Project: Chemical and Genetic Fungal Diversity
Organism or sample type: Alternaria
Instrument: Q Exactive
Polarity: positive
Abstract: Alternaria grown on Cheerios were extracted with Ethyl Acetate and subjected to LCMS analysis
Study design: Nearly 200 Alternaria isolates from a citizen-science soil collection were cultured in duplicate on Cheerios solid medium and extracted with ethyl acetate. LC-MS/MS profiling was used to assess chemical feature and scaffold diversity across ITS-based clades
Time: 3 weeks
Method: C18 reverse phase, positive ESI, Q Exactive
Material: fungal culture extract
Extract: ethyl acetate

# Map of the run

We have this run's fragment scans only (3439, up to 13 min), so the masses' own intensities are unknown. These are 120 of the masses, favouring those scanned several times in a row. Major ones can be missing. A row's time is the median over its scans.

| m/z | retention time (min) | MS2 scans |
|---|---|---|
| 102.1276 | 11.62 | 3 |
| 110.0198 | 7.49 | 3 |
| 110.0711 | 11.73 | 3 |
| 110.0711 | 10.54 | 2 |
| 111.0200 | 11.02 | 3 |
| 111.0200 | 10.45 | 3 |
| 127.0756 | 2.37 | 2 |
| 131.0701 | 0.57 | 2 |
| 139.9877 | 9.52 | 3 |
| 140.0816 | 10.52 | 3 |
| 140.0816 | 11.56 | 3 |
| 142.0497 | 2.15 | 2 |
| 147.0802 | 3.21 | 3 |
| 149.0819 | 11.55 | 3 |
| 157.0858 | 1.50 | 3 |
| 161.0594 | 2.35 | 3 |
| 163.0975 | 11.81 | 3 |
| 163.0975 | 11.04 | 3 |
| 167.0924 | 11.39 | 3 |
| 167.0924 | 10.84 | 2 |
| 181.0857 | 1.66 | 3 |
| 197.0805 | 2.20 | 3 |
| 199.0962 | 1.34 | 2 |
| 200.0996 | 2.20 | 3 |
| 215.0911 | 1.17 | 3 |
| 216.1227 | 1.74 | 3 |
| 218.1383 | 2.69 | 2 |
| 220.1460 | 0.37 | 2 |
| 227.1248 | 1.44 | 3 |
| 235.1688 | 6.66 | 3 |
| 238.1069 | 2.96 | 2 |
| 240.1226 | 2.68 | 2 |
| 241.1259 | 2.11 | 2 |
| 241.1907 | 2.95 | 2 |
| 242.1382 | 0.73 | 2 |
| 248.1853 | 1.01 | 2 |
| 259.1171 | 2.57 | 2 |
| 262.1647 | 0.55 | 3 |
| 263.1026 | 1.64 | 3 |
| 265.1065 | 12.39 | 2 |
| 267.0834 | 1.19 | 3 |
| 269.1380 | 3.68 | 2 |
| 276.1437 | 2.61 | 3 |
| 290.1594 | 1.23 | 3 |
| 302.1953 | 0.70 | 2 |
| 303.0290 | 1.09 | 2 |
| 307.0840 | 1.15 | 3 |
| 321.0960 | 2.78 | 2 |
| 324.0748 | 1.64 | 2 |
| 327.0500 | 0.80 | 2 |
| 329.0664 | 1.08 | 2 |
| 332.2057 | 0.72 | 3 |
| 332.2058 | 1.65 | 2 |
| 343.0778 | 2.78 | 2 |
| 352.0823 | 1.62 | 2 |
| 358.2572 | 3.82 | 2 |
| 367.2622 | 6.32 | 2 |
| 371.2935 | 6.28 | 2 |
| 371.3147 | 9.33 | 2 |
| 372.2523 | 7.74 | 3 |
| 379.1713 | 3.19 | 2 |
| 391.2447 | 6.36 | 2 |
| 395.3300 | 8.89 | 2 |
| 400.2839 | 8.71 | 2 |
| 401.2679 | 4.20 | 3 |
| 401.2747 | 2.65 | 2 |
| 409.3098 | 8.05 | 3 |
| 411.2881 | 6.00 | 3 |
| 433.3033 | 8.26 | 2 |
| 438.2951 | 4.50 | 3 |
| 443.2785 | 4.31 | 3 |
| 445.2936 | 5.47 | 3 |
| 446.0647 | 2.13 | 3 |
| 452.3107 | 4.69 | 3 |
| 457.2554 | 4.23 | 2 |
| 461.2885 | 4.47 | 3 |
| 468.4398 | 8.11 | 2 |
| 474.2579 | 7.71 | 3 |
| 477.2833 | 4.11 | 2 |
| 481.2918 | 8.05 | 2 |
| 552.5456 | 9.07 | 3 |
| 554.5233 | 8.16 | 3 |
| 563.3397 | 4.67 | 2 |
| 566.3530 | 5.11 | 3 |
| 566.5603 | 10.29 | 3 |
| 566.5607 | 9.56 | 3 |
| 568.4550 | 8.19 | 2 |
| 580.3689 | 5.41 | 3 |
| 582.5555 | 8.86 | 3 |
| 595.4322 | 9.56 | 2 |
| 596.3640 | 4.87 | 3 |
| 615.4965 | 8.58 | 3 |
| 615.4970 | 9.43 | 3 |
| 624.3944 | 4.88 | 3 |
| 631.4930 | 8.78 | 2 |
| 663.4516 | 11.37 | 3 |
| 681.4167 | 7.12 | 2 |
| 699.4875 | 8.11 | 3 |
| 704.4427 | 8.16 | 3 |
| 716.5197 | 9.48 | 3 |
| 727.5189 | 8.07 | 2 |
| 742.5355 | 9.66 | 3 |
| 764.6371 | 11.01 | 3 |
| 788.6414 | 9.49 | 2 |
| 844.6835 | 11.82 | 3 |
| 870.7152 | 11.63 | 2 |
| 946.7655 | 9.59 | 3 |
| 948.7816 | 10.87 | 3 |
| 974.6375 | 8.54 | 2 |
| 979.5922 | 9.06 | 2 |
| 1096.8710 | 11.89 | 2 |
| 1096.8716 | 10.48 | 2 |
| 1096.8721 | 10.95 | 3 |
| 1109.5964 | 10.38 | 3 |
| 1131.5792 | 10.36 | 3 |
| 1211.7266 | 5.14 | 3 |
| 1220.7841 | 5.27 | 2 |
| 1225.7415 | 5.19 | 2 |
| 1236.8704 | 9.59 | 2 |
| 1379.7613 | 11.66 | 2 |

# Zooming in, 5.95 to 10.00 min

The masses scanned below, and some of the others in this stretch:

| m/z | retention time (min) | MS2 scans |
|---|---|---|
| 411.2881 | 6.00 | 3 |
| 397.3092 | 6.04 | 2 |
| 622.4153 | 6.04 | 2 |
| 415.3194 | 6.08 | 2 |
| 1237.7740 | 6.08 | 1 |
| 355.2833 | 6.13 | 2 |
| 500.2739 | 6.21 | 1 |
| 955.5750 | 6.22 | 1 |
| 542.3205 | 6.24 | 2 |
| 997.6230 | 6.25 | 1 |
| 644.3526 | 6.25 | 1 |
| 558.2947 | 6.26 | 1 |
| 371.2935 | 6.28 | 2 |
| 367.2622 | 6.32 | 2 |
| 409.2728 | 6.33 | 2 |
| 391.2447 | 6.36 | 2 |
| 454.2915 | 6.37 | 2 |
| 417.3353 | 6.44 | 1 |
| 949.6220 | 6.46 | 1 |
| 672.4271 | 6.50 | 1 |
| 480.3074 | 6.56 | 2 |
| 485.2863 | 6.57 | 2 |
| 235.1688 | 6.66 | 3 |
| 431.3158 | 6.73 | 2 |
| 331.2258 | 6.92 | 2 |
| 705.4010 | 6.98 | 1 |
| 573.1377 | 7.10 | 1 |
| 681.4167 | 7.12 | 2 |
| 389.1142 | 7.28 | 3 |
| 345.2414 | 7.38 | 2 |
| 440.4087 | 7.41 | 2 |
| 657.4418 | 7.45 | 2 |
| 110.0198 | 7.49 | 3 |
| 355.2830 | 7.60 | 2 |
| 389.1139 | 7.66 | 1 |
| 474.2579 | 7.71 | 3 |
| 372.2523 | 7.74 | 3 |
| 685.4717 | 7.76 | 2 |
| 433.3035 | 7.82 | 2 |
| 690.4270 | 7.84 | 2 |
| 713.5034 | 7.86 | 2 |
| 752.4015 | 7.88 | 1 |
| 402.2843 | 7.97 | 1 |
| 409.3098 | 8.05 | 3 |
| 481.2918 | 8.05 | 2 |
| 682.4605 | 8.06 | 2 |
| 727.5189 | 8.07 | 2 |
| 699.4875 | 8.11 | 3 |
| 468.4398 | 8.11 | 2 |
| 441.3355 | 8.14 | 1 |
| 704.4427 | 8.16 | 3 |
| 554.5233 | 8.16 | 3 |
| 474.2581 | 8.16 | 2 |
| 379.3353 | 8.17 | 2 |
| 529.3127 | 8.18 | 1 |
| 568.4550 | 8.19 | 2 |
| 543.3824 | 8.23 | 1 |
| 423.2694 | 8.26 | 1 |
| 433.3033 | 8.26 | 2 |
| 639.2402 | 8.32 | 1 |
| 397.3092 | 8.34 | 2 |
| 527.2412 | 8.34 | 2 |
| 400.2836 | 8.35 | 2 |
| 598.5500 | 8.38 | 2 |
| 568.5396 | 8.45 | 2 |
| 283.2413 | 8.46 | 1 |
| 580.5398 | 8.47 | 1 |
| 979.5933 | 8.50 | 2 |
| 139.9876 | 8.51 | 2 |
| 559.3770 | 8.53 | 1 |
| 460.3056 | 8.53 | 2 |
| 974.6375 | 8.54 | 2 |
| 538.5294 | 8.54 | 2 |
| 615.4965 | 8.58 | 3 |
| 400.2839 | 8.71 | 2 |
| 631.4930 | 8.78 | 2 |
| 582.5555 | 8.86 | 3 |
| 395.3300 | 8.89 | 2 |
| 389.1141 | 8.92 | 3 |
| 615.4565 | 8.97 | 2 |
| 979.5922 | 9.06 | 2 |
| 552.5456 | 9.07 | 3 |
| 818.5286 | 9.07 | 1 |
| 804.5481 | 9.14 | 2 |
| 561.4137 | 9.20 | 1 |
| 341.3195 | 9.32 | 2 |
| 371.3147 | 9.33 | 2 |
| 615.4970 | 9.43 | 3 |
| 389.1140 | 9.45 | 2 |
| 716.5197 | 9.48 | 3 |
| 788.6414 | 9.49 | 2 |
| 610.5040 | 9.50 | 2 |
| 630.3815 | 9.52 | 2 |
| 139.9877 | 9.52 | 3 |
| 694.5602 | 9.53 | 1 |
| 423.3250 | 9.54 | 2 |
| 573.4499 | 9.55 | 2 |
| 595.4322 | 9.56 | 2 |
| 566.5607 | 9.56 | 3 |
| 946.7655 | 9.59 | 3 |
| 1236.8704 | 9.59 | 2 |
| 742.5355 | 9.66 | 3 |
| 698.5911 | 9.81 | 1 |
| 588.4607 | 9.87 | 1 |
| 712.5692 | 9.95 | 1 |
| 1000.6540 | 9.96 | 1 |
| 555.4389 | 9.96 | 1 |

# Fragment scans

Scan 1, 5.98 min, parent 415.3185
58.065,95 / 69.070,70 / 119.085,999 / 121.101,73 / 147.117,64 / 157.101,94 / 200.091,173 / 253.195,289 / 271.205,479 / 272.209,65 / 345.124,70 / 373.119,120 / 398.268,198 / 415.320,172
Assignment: The ion is C27H43O3+. This scan alone may not settle the call.
Candidates for C27H42O3 [M+H]+, with the chance of each: CC1CCC2(OC1)OC1C(O)C3C4CCC5CC=CCC5(C)C4CCC3(C)C1C2C (0.04) | Pseudodiosgenin, CC1=C(CCC(C)CO)OC2CC3C4CC=C5CC(O)CCC5(C)C4CCC3(C)C12 (0.03) | 3beta-HYDROXYISOALLOSPIROST-9(11)-ENE, CC1CCC2(OC1)OC1CC3C4CCC5CC(O)CCC5(C)C4=CCC3(C)C1C2C (0.03) | other (0.90)
Peak assignments: 415.320 C27H43O3+ precursor | 271.205 C19H27O+ | 253.195 C19H25+ | 157.101 C12H13+ | 147.117 C11H15+ | 121.101 C9H13+ | 119.085 C9H11+ | 69.070 C5H9+

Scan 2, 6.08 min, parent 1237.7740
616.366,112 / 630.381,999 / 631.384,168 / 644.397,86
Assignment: The ion is C62H106N10NaO14+. Another ion of the same compound would help confirm this. Much of the strong signal is not assigned to this ion.

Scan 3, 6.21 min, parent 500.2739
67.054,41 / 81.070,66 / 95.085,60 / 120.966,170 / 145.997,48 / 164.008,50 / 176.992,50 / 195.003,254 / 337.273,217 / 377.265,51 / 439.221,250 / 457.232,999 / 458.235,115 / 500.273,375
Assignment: A weak lead: LPE 18:2, C23H44NO7P, [M+Na]+.
Peak assignments: 500.273 C23H44NNaO7P+ precursor | 457.232 C21H39NaO7P+ (loss of C2H5N) | 439.221 C21H37NaO6P+ (loss of C2H7NO) | 377.265 C21H38NaO4+ | 337.273 C21H37O3+ | 195.003 C3H9NaO6P+ | 176.992 C3H7NaO5P+ | 164.008 C2H8NNaO4P+ | 145.997 C2H6NNaO3P+ | 95.085 C7H11+ | 81.070 C6H9+ | 67.054 C5H7+

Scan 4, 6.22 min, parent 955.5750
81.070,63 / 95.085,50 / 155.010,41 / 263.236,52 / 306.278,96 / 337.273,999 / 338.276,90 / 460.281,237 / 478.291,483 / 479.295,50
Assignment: Elutes with scan 3, and the two masses fit one molecule, C23H44NO7P, as [M+Na]+ there and [2M+H]+ here. So this ion is probably C46H89N2O14P2+.
Peak assignments: 478.291 C23H45NO7P+ | 460.281 C23H43NO6P+ | 337.273 C21H37O3+ | 306.278 C20H36NO+ | 263.236 C18H31O+ | 155.010 C3H8O5P+ | 95.085 C7H11+ | 81.070 C6H9+

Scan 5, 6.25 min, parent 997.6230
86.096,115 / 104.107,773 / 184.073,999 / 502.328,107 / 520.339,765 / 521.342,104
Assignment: Small ions: 104.107 C5H14NO+, 86.096 C5H12N+. No formula scored well. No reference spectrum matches.

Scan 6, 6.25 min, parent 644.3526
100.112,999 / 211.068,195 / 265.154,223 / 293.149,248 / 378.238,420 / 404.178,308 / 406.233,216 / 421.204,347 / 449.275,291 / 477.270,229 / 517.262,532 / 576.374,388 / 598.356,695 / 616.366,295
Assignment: Small ions: 100.112 C6H14N+. No formula scored well. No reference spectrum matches.

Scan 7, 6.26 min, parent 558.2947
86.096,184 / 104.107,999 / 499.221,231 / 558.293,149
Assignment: A weak lead: LPC 18:2, C26H50NO7P, [M+K]+.
Peak assignments: 558.293 C26H50KNO7P+ precursor | 499.221 C23H41KO7P+ (loss of C3H9N) | 104.107 C5H14NO+ | 86.096 C5H12N+

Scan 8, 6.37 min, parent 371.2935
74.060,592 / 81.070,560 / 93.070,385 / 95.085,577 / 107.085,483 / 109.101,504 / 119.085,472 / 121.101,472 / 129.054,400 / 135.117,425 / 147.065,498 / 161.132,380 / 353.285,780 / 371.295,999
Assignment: The ion is C25H39O2+.
Peak assignments: 371.295 C25H39O2+ precursor | 161.132 C12H17+ | 135.117 C10H15+ | 121.101 C9H13+ | 119.085 C9H11+ | 109.101 C8H13+ | 107.085 C8H11+ | 95.085 C7H11+ | 93.070 C7H9+ | 81.070 C6H9+

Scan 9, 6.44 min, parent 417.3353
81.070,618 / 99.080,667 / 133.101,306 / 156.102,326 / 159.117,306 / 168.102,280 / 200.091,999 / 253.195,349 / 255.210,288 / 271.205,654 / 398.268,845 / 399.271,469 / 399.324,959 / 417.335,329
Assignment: The ion is C27H45O3+.
Candidates for C27H44O3 [M+H]+, with the chance of each: CC(CO)CCC1OC2CC3C4CC=C5CC(O)CCC5(C)C4CCC3(C)C2C1C (0.20) | Calcitriol, C=C1C(=CC=C2CCCC3(C)C2CCC3C(C)CCCC(C)(C)O)CC(O)CC1O (0.19) | Secalciferol, C=C1CCC(O)CC1=CC=C1CCCC2(C)C1CCC2C(C)CCC(O)C(C)(C)O (0.07) | other (0.54)
Peak assignments: 417.335 C27H45O3+ precursor | 399.324 C27H43O2+ (loss of H2O) | 271.205 C19H27O+ | 255.210 C19H27+ | 159.117 C12H15+ | 133.101 C10H13+ | 99.080 C6H11O+ | 81.070 C6H9+

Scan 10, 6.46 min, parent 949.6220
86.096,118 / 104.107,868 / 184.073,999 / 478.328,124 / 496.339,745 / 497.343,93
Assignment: Small ions: 104.107 C5H14NO+, 86.096 C5H12N+. No formula scored well. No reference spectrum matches.

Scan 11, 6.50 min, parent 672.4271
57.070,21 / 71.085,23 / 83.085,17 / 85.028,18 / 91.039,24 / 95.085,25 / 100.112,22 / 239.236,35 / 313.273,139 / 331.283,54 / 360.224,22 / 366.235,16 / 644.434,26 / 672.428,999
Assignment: Ion C34H59N5NaO7+, likely [M+Na]+ of C34H59N5O7; structure open. Another ion of the same compound would help confirm this.
Peak assignments: 672.428 C34H59N5NaO7+ precursor | 644.434 C33H59N5NaO6+ (loss of CO) | 360.224 C15H30N5O5+ | 313.273 C19H37O3+ | 239.236 C16H31O+ | 100.112 C6H14N+ | 95.085 C7H11+ | 91.039 C3H7O3+ | 85.028 C4H5O2+ | 83.085 C6H11+ | 71.085 C5H11+ | 57.070 C4H9+

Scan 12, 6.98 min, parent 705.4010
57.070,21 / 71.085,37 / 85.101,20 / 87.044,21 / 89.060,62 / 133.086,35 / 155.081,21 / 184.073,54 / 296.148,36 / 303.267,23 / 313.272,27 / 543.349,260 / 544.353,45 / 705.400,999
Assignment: Ion C33H62NaO14+, likely [M+Na]+ of C33H62O14; structure open. Class: Glycerolipids. This scan alone may not settle the call.
Peak assignments: 705.400 C33H62NaO14+ precursor | 543.349 C27H52NaO9+ | 303.267 C21H35O+ | 133.086 C6H13O3+ | 89.060 C4H9O2+ | 87.044 C4H7O2+ | 85.101 C6H13+ | 71.085 C5H11+ | 57.070 C4H9+

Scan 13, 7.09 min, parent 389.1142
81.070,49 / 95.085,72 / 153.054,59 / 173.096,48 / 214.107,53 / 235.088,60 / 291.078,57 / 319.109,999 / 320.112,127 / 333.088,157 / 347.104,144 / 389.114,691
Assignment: Likely metal adduct ion.

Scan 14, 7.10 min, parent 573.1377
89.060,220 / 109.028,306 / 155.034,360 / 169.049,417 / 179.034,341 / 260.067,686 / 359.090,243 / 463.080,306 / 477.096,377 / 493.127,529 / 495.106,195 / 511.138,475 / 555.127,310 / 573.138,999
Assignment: [M+H]+ of C31H24O11; probably Xanthoquinodin A1, COC(=O)C12Oc3cc4c(c(O)c3C(O)=C1C(=O)CCC2O)C1C=CC2(C4)C(=O)c3cc(C)cc(O)c3C(O)=C2C1=O or a near isomer.
Candidates for C31H24O11 [M+H]+, with the chance of each: Xanthoquinodin A1, COC(=O)C12Oc3cc4c(c(O)c3C(O)=C1C(=O)CCC2O)C1C=CC2(C4)C(=O)c3cc(C)cc(O)c3C(O)=C2C1=O (0.32) | Xanthoquinodin B9, COC(=O)C12Oc3c(c(O)cc4c3C3C=CC5(C4)C(=O)c4cc(C)cc(O)c4C(O)=C5C3=O)C(O)=C1C(=O)CCC2O (0.05) | other (0.63)
Peak assignments: 573.138 C31H25O11+ precursor | 555.127 C31H23O10+ (loss of H2O) | 511.138 C30H23O8+ (loss of CH2O3) | 495.106 C29H19O8+ (loss of C2H6O3) | 493.127 C30H21O7+ (loss of CH4O4) | 477.096 C29H17O7+ | 463.080 C28H15O7+ | 359.090 C22H15O5+ | 260.067 C14H12O5+• | 179.034 C9H7O4+ | 169.049 C8H9O4+ | 155.034 C7H7O4+ | 109.028 C6H5O2+ | 89.060 C4H9O2+

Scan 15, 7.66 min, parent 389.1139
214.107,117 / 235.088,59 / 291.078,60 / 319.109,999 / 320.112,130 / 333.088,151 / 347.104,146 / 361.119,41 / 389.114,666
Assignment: Likely metal adduct ion.

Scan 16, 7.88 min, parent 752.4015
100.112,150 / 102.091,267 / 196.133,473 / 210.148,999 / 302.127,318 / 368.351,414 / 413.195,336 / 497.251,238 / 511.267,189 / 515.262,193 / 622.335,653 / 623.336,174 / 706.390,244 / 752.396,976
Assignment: Small ions: 102.091 C5H12NO+, 100.112 C6H14N+. No formula scored well. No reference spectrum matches.

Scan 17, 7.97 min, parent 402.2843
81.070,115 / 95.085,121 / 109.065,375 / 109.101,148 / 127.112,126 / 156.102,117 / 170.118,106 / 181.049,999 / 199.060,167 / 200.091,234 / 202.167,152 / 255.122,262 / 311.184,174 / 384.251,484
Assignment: Tentative composition C21H40NO6+.
Peak assignments: 384.251 C21H36O6+• | 200.091 C9H14NO4+ | 199.060 C9H11O5+ | 181.049 C9H9O4+ | 170.118 C9H16NO2+ | 156.102 C8H14NO2+ | 127.112 C8H15O+ | 109.101 C8H13+ | 109.065 C7H9O+ | 95.085 C7H11+ | 81.070 C6H9+

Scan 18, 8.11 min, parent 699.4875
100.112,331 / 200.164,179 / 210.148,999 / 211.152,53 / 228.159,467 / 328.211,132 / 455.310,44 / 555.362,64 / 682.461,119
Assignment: Neutral formula C36H63N3O9 ([M+NH4]+); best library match Enniatin A, SMILES CCC(C)C1C(=O)OC(C(C)C)C(=O)N(C)C(C(C)CC)C(=O)OC(C(C)C)C(=O)N(C)C(C(C)CC)C(=O)OC(C(C)C)C(=O)N1C. A positional isomer or stereoisomer could give the same spectrum.
Peak assignments: 682.461 C36H64N3O9+ (loss of NH3) | 555.362 C29H51N2O8+ | 455.310 C24H43N2O6+ | 328.211 C17H30NO5+ | 228.159 C12H22NO3+ | 210.148 C12H20NO2+ | 200.164 C11H22NO2+ | 100.112 C6H14N+

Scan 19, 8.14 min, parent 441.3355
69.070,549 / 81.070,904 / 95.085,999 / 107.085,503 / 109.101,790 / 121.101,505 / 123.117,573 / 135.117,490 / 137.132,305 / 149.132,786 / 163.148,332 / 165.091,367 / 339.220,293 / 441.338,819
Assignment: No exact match. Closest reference: Alpha-Boswellic acid, CC1(C)CCC2(C)CCC3(C)C(=CCC4C5(C)CCC(O)C(C)(C(=O)O)C5CCC43C)C2C1 ([M+H]+ 457.3676), shifted by -16.0313 (-CH4). 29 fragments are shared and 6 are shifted. So [M+H]+ of C29H44O3. The scaffold is a hypothesis.
Peak assignments: 441.338 C29H45O3+ precursor | 163.148 C12H19+ | 149.132 C11H17+ | 137.132 C10H17+ | 135.117 C10H15+ | 123.117 C9H15+ | 121.101 C9H13+ | 109.101 C8H13+ | 107.085 C8H11+ | 95.085 C7H11+ | 81.070 C6H9+ | 69.070 C5H9+

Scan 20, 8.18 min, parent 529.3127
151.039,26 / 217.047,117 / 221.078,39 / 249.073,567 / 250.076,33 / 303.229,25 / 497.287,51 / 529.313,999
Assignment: Ion C29H46NaO7+, likely [M+Na]+ of C29H46O7; structure open.
Peak assignments: 529.313 C29H46NaO7+ precursor | 497.287 C28H42NaO6+ (loss of CH4O) | 303.229 C18H32NaO2+ | 249.073 C11H14NaO5+ | 221.078 C10H14NaO4+ | 217.047 C10H10NaO4+ | 151.039 C8H7O3+

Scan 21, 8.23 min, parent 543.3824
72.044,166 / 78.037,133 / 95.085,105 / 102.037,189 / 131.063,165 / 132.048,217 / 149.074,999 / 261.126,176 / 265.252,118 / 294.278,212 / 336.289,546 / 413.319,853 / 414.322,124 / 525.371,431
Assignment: Ion C29H55N2O5S+, likely [M+H]+ of C29H54N2O5S; structure open.
Candidates for C29H54N2O5S [M+H]+, with the chance of each: CCCCCCCCC=CCCCCCCCC(=O)SCCNC(=O)CCNC(=O)C(O)C(C)(C)CO (in silico) (0.11) | other (0.89)
Peak assignments: 525.371 C29H53N2O4S+ (loss of H2O) | 413.319 C23H45N2O2S+ | 336.289 C21H38NO2+ | 294.278 C19H36NO+ | 265.252 C18H33O+ | 149.074 C5H13N2OS+ | 132.048 C5H10NOS+ | 131.063 C5H11N2S+ | 102.037 C4H8NS+ | 95.085 C7H11+ | 78.037 C2H8NS+ | 72.044 C3H6NO+

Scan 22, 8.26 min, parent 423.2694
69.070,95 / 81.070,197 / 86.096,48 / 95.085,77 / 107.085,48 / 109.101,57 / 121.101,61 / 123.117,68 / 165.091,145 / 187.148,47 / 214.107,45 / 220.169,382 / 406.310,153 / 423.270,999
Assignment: Small ions: 123.117 C9H15+, 121.101 C9H13+, 109.101 C8H13+, 107.085 C8H11+, 95.085 C7H11+, 86.096 C5H12N+, 81.070 C6H9+, 69.070 C5H9+. No formula scored well. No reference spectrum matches.

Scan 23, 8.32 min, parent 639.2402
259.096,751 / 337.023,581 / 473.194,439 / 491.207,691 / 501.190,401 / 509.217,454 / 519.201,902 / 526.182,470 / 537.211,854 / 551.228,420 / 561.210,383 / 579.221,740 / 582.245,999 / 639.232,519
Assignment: Precursor loses C2H4O2 to 579.221. Candidate ion formulas, none certain: C32H40NaO12+ 0.39; C34H39O12+ 0.19. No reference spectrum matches.

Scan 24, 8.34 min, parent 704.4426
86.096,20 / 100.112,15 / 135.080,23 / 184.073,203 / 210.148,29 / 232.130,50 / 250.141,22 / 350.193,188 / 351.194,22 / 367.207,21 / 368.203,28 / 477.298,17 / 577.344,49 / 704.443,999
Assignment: This mass peaks at the same time as that of scan 18, and together they fit one molecule, C36H63N3O9, as [M+NH4]+ there and [M+Na]+ here. The ion is then C36H63N3NaO9+.
Peak assignments: 704.443 C36H63N3NaO9+ precursor | 577.344 C29H50N2NaO8+ | 368.203 C17H31NNaO6+ | 250.141 C12H21NNaO3+ | 232.130 C12H19NNaO2+ | 210.148 C12H20NO2+ | 135.080 C9H11O+ | 100.112 C6H14N+ | 86.096 C5H12N+

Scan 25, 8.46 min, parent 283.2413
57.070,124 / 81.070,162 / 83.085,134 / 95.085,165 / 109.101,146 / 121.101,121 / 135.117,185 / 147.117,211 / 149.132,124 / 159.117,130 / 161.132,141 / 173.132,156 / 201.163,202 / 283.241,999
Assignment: The ion is C21H31+.
Candidates for C21H34O2 [M+H-2H2O]+, with the chance of each: C=CC1CCC2C3C(O)CC4CC(O)CCC4(C)C3CCC12C (0.10) | C=CC1CCC2C3CCC4CC(O)CCC4(C)C3CC(O)C12C (0.09) | other (0.81)
Peak assignments: 283.241 C21H31+ precursor | 201.163 C15H21+ (loss of C6H10) | 173.132 C13H17+ | 161.132 C12H17+ | 159.117 C12H15+ | 149.132 C11H17+ | 147.117 C11H15+ | 135.117 C10H15+ | 121.101 C9H13+ | 109.101 C8H13+ | 95.085 C7H11+ | 83.085 C6H11+ | 81.070 C6H9+ | 57.070 C4H9+

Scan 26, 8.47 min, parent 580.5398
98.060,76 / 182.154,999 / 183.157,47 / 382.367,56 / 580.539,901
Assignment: Formula only (level 4): C35H69N3O3, [M+H]+.
Peak assignments: 580.539 C35H70N3O3+ precursor | 382.367 C24H48NO2+ | 182.154 C11H20NO+ | 98.060 C5H8NO+

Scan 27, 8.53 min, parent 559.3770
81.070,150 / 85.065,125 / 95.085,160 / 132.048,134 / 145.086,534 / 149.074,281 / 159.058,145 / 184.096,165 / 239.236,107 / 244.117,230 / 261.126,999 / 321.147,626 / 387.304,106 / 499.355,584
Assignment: Precursor loses C2H4O2 to 499.355. Candidate ion formulas, none certain: C29H55N2O6S+ 0.55. The first would be C29H54N2O6S as [M+H]+. If C29H55N2O6S+: assigned ions: 499.355 C27H51N2O4S+, 387.304 C21H43N2O2S+, 321.147 C13H25N2O5S+, 244.117 C11H18NO5+, 239.236 C16H31O+, 184.096 C9H14NO3+, 159.058 C6H11N2OS+, 149.074 C5H13N2OS+, 145.086 C7H13O3+, 132.048 C5H10NOS+, 95.085 C7H11+, 85.065 C5H9O+, 81.070 C6H9+. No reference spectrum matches.

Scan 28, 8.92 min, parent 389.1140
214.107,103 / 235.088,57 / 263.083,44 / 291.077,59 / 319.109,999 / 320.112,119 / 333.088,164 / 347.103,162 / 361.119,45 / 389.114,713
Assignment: Likely metal adduct ion.

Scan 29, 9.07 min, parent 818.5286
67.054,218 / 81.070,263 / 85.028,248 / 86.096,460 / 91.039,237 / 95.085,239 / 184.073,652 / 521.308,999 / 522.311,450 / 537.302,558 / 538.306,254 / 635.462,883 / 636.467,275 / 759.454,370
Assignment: Tentative composition C44H78NNaO9P+.
Peak assignments: 759.454 C41H69NaO9P+ (loss of C3H9N) | 95.085 C7H11+ | 91.039 C3H7O3+ | 86.096 C5H12N+ | 85.028 C4H5O2+ | 81.070 C6H9+ | 67.054 C5H7+

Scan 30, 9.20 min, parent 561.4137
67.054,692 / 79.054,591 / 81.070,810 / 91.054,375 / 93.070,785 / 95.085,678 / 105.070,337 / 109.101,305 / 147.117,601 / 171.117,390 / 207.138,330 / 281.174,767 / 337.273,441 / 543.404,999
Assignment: The ion is C34H57O6+.
Peak assignments: 543.404 C34H55O5+ (loss of H2O) | 337.273 C21H37O3+ | 281.174 C16H25O4+ | 207.138 C13H19O2+ | 171.117 C13H15+ | 147.117 C11H15+ | 109.101 C8H13+ | 105.070 C8H9+ | 95.085 C7H11+ | 93.070 C7H9+ | 91.054 C7H7+ | 81.070 C6H9+ | 79.054 C6H7+ | 67.054 C5H7+

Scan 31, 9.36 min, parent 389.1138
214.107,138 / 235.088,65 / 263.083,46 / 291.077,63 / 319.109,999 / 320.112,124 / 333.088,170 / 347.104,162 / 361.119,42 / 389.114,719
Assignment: Likely metal adduct ion.

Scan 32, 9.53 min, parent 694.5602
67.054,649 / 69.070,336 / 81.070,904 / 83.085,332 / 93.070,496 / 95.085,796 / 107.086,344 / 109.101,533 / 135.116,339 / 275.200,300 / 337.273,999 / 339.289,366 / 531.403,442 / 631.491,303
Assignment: Ion C41H76NO7+; neutral C41H75NO7, RDBE 5; structure open.
Peak assignments: 631.491 C39H67O6+ | 339.289 C21H39O3+ | 337.273 C21H37O3+ | 275.200 C18H27O2+ | 135.116 C10H15+ | 109.101 C8H13+ | 107.086 C8H11+ | 95.085 C7H11+ | 93.070 C7H9+ | 83.085 C6H11+ | 81.070 C6H9+ | 69.070 C5H9+ | 67.054 C5H7+

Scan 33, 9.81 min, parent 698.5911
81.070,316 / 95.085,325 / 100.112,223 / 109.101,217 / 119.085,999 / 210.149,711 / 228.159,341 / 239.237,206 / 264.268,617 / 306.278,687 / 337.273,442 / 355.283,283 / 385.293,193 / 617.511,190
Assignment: Level 4: C41H79NO7 | [M+H]+.
Peak assignments: 617.511 C39H69O5+ | 385.293 C22H41O5+ | 355.283 C21H39O4+ | 337.273 C21H37O3+ | 306.278 C20H36NO+ | 264.268 C18H34N+ | 239.237 C16H31O+ | 228.159 C12H22NO3+ | 210.149 C12H20NO2+ | 119.085 C9H11+ | 109.101 C8H13+ | 100.112 C6H14N+ | 95.085 C7H11+ | 81.070 C6H9+

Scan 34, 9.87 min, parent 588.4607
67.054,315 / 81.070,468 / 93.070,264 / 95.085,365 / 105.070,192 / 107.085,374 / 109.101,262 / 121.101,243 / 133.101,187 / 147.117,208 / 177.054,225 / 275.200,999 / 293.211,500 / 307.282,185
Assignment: Tentative composition C36H62NO5+.
Peak assignments: 293.211 C18H29O3+ | 275.200 C18H27O2+ | 177.054 C10H9O3+ | 147.117 C11H15+ | 133.101 C10H13+ | 121.101 C9H13+ | 109.101 C8H13+ | 107.085 C8H11+ | 105.070 C8H9+ | 95.085 C7H11+ | 93.070 C7H9+ | 81.070 C6H9+ | 67.054 C5H7+

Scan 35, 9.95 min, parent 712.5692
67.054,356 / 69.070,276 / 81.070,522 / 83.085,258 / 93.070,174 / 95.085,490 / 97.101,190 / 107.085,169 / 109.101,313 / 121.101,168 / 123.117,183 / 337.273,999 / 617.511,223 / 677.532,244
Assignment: Ion C41H78NO8+, likely [M+NH4]+ of C41H74O8; structure open.
Peak assignments: 677.532 C41H73O7+ (loss of H2O + NH3) | 617.511 C39H69O5+ | 337.273 C21H37O3+ | 123.117 C9H15+ | 121.101 C9H13+ | 109.101 C8H13+ | 107.085 C8H11+ | 97.101 C7H13+ | 95.085 C7H11+ | 93.070 C7H9+ | 83.085 C6H11+ | 81.070 C6H9+ | 69.070 C5H9+ | 67.054 C5H7+

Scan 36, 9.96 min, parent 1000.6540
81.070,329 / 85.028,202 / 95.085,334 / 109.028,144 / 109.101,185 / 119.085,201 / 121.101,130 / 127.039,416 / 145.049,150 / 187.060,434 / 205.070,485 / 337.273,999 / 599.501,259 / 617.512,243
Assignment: Small ions: 145.049 C6H9O4+, 127.039 C6H7O3+, 121.101 C9H13+, 119.085 C9H11+, 109.101 C8H13+, 109.028 C6H5O2+, 95.085 C7H11+, 85.028 C4H5O2+, 81.070 C6H9+. No formula scored well. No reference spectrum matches.

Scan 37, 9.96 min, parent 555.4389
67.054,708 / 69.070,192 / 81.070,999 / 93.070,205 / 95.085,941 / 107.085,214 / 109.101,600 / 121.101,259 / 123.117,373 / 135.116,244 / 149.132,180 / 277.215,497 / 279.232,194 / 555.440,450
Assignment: Tentative composition C36H59O4+. Another ion of the same compound would help confirm this.
Peak assignments: 555.440 C36H59O4+ precursor | 279.232 C18H31O2+ | 277.215 C18H29O2+ | 149.132 C11H17+ | 135.116 C10H15+ | 123.117 C9H15+ | 121.101 C9H13+ | 109.101 C8H13+ | 107.085 C8H11+ | 95.085 C7H11+ | 93.070 C7H9+ | 81.070 C6H9+ | 69.070 C5H9+ | 67.054 C5H7+

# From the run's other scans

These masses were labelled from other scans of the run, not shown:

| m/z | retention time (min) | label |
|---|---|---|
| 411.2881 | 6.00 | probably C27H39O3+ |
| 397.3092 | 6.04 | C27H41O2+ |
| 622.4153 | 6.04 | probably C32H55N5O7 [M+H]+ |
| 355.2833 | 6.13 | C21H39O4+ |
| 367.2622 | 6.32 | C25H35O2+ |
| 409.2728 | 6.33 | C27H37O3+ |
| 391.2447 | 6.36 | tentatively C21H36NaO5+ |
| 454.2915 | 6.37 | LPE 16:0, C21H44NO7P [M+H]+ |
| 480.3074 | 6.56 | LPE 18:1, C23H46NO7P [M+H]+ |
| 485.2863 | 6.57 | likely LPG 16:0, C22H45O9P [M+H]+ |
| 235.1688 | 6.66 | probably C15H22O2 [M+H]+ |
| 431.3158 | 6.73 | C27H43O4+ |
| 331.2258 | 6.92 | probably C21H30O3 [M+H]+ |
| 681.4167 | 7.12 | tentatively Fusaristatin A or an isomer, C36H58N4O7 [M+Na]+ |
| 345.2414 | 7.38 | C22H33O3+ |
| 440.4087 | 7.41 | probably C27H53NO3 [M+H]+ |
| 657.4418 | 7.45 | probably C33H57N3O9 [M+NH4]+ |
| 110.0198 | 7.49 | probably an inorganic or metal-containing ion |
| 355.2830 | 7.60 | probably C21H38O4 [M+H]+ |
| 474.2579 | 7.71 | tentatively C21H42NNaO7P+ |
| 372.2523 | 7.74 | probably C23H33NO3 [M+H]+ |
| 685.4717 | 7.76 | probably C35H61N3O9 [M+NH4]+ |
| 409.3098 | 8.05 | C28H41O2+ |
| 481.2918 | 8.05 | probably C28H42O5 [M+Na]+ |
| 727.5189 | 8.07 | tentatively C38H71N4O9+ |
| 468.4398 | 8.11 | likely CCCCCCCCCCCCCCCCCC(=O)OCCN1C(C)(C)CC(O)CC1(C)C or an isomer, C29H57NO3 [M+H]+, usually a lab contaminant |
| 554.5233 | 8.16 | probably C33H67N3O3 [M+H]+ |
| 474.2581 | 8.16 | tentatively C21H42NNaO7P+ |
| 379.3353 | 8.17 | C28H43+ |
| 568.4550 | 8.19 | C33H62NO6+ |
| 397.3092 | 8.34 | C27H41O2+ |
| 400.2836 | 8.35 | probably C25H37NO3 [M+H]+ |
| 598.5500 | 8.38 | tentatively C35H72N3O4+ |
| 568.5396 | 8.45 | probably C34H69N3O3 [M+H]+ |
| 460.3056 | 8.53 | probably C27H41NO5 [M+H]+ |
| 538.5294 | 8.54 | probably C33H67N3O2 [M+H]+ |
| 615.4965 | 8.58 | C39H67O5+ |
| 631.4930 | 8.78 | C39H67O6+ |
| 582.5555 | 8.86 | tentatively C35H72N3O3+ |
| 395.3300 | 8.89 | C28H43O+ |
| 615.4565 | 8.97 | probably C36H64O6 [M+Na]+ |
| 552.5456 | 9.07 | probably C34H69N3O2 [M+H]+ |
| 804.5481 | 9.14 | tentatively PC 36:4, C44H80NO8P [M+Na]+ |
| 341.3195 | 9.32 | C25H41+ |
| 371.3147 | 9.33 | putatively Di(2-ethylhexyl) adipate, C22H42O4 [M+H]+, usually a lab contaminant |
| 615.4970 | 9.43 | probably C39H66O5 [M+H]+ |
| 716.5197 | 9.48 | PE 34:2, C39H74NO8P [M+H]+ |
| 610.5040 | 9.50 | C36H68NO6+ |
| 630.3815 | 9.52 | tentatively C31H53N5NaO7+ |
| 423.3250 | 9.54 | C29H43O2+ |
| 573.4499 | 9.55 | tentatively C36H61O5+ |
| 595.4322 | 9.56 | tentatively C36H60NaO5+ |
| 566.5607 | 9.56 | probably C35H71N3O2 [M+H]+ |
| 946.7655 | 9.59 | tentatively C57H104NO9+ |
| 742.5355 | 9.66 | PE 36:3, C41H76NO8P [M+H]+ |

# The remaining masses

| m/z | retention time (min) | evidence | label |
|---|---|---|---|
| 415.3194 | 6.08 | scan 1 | probably C27H43O3+ |
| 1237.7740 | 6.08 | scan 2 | probably C62H106N10NaO14+ (the spectrum may be mixed) |
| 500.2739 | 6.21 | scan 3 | tentatively LPE 18:2, C23H44NO7P [M+Na]+ |
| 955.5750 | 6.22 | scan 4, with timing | probably [2M+H]+ of the molecule that gives 500.2739 (tentatively LPE 18:2) |
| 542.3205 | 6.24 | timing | probably [M+Na]+ of the molecule that gives 558.2947 (tentatively LPC 18:2) |
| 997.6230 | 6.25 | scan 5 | not assigned |
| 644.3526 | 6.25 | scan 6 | not assigned |
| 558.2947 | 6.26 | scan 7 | tentatively LPC 18:2, C26H50NO7P [M+K]+ |
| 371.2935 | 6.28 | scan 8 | C25H39O2+ |
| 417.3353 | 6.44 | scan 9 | C27H45O3+ |
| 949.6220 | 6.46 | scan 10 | not assigned |
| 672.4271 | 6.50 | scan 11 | probably C34H59N5O7 [M+Na]+ |
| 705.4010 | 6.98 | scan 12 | probably C33H62O14 [M+Na]+ |
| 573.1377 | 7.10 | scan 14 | likely Xanthoquinodin A1 or an isomer, C31H24O11 [M+H]+ |
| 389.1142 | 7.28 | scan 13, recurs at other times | probably a metal adduct ion (perhaps background, or a peak's tail) |
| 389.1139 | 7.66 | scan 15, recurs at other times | probably a metal adduct ion (perhaps background, or a peak's tail) |
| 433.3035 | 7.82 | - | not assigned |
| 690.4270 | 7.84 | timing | probably [M+Na]+ of the molecule that gives 685.4717 (C35H61N3O9) |
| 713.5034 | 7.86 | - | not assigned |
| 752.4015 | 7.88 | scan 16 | not assigned |
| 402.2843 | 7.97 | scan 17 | tentatively C21H40NO6+ |
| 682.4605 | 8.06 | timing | probably [M+H]+ of the molecule that gives 699.4875 (putatively Enniatin A or an isomer) |
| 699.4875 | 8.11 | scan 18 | putatively Enniatin A or an isomer, C36H63N3O9 [M+NH4]+ |
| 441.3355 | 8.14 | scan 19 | probably C29H44O3 [M+H]+ |
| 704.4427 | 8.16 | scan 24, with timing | probably [M+Na]+ of the molecule that gives 699.4875 (putatively Enniatin A or an isomer) |
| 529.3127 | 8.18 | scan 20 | probably C29H46O7 [M+Na]+ |
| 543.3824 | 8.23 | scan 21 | probably C29H54N2O5S [M+H]+ |
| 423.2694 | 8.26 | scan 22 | not assigned |
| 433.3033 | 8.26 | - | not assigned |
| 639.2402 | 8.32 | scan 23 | not assigned |
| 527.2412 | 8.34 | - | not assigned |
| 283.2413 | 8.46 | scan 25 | C21H31+ |
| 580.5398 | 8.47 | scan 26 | probably C35H69N3O3 [M+H]+ |
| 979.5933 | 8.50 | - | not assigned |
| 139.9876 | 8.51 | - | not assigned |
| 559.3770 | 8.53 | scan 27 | not assigned |
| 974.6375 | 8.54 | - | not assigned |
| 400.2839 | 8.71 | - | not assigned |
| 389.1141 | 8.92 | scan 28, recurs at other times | probably a metal adduct ion (perhaps background, or a peak's tail) |
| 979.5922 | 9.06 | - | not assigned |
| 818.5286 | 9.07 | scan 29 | tentatively C44H78NNaO9P+ |
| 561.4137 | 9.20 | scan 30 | C34H57O6+ |
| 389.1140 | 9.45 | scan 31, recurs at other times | probably a metal adduct ion (perhaps background, or a peak's tail) |
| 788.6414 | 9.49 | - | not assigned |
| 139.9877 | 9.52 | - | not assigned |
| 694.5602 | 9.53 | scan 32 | C41H76NO7+ |
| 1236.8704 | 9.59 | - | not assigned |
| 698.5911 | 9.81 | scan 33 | probably C41H79NO7 [M+H]+ |
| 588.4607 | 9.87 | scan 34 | tentatively C36H62NO5+ |
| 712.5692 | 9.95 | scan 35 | probably C41H74O8 [M+NH4]+ |
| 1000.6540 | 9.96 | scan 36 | not assigned |
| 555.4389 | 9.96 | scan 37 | tentatively C36H59O4+ |

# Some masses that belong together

- At 6.21 min, 2 masses probably come from one molecule, tentatively LPE 18:2 (C23H44NO7P): 500.2739 [M+Na]+ and 955.5750 [2M+H]+.
- At 6.26 min, 2 masses probably come from one molecule, tentatively LPC 18:2 (C26H50NO7P): 558.2947 [M+K]+ and 542.3205 [M+Na]+.
- At 7.76 min, 2 masses probably come from one molecule, C35H61N3O9: 685.4717 [M+NH4]+ and 690.4270 [M+Na]+.
- At 8.11 min, 3 masses probably come from one molecule, putatively Enniatin A or an isomer (C36H63N3O9): 699.4875 [M+NH4]+, 682.4605 [M+H]+ and 704.4427 [M+Na]+.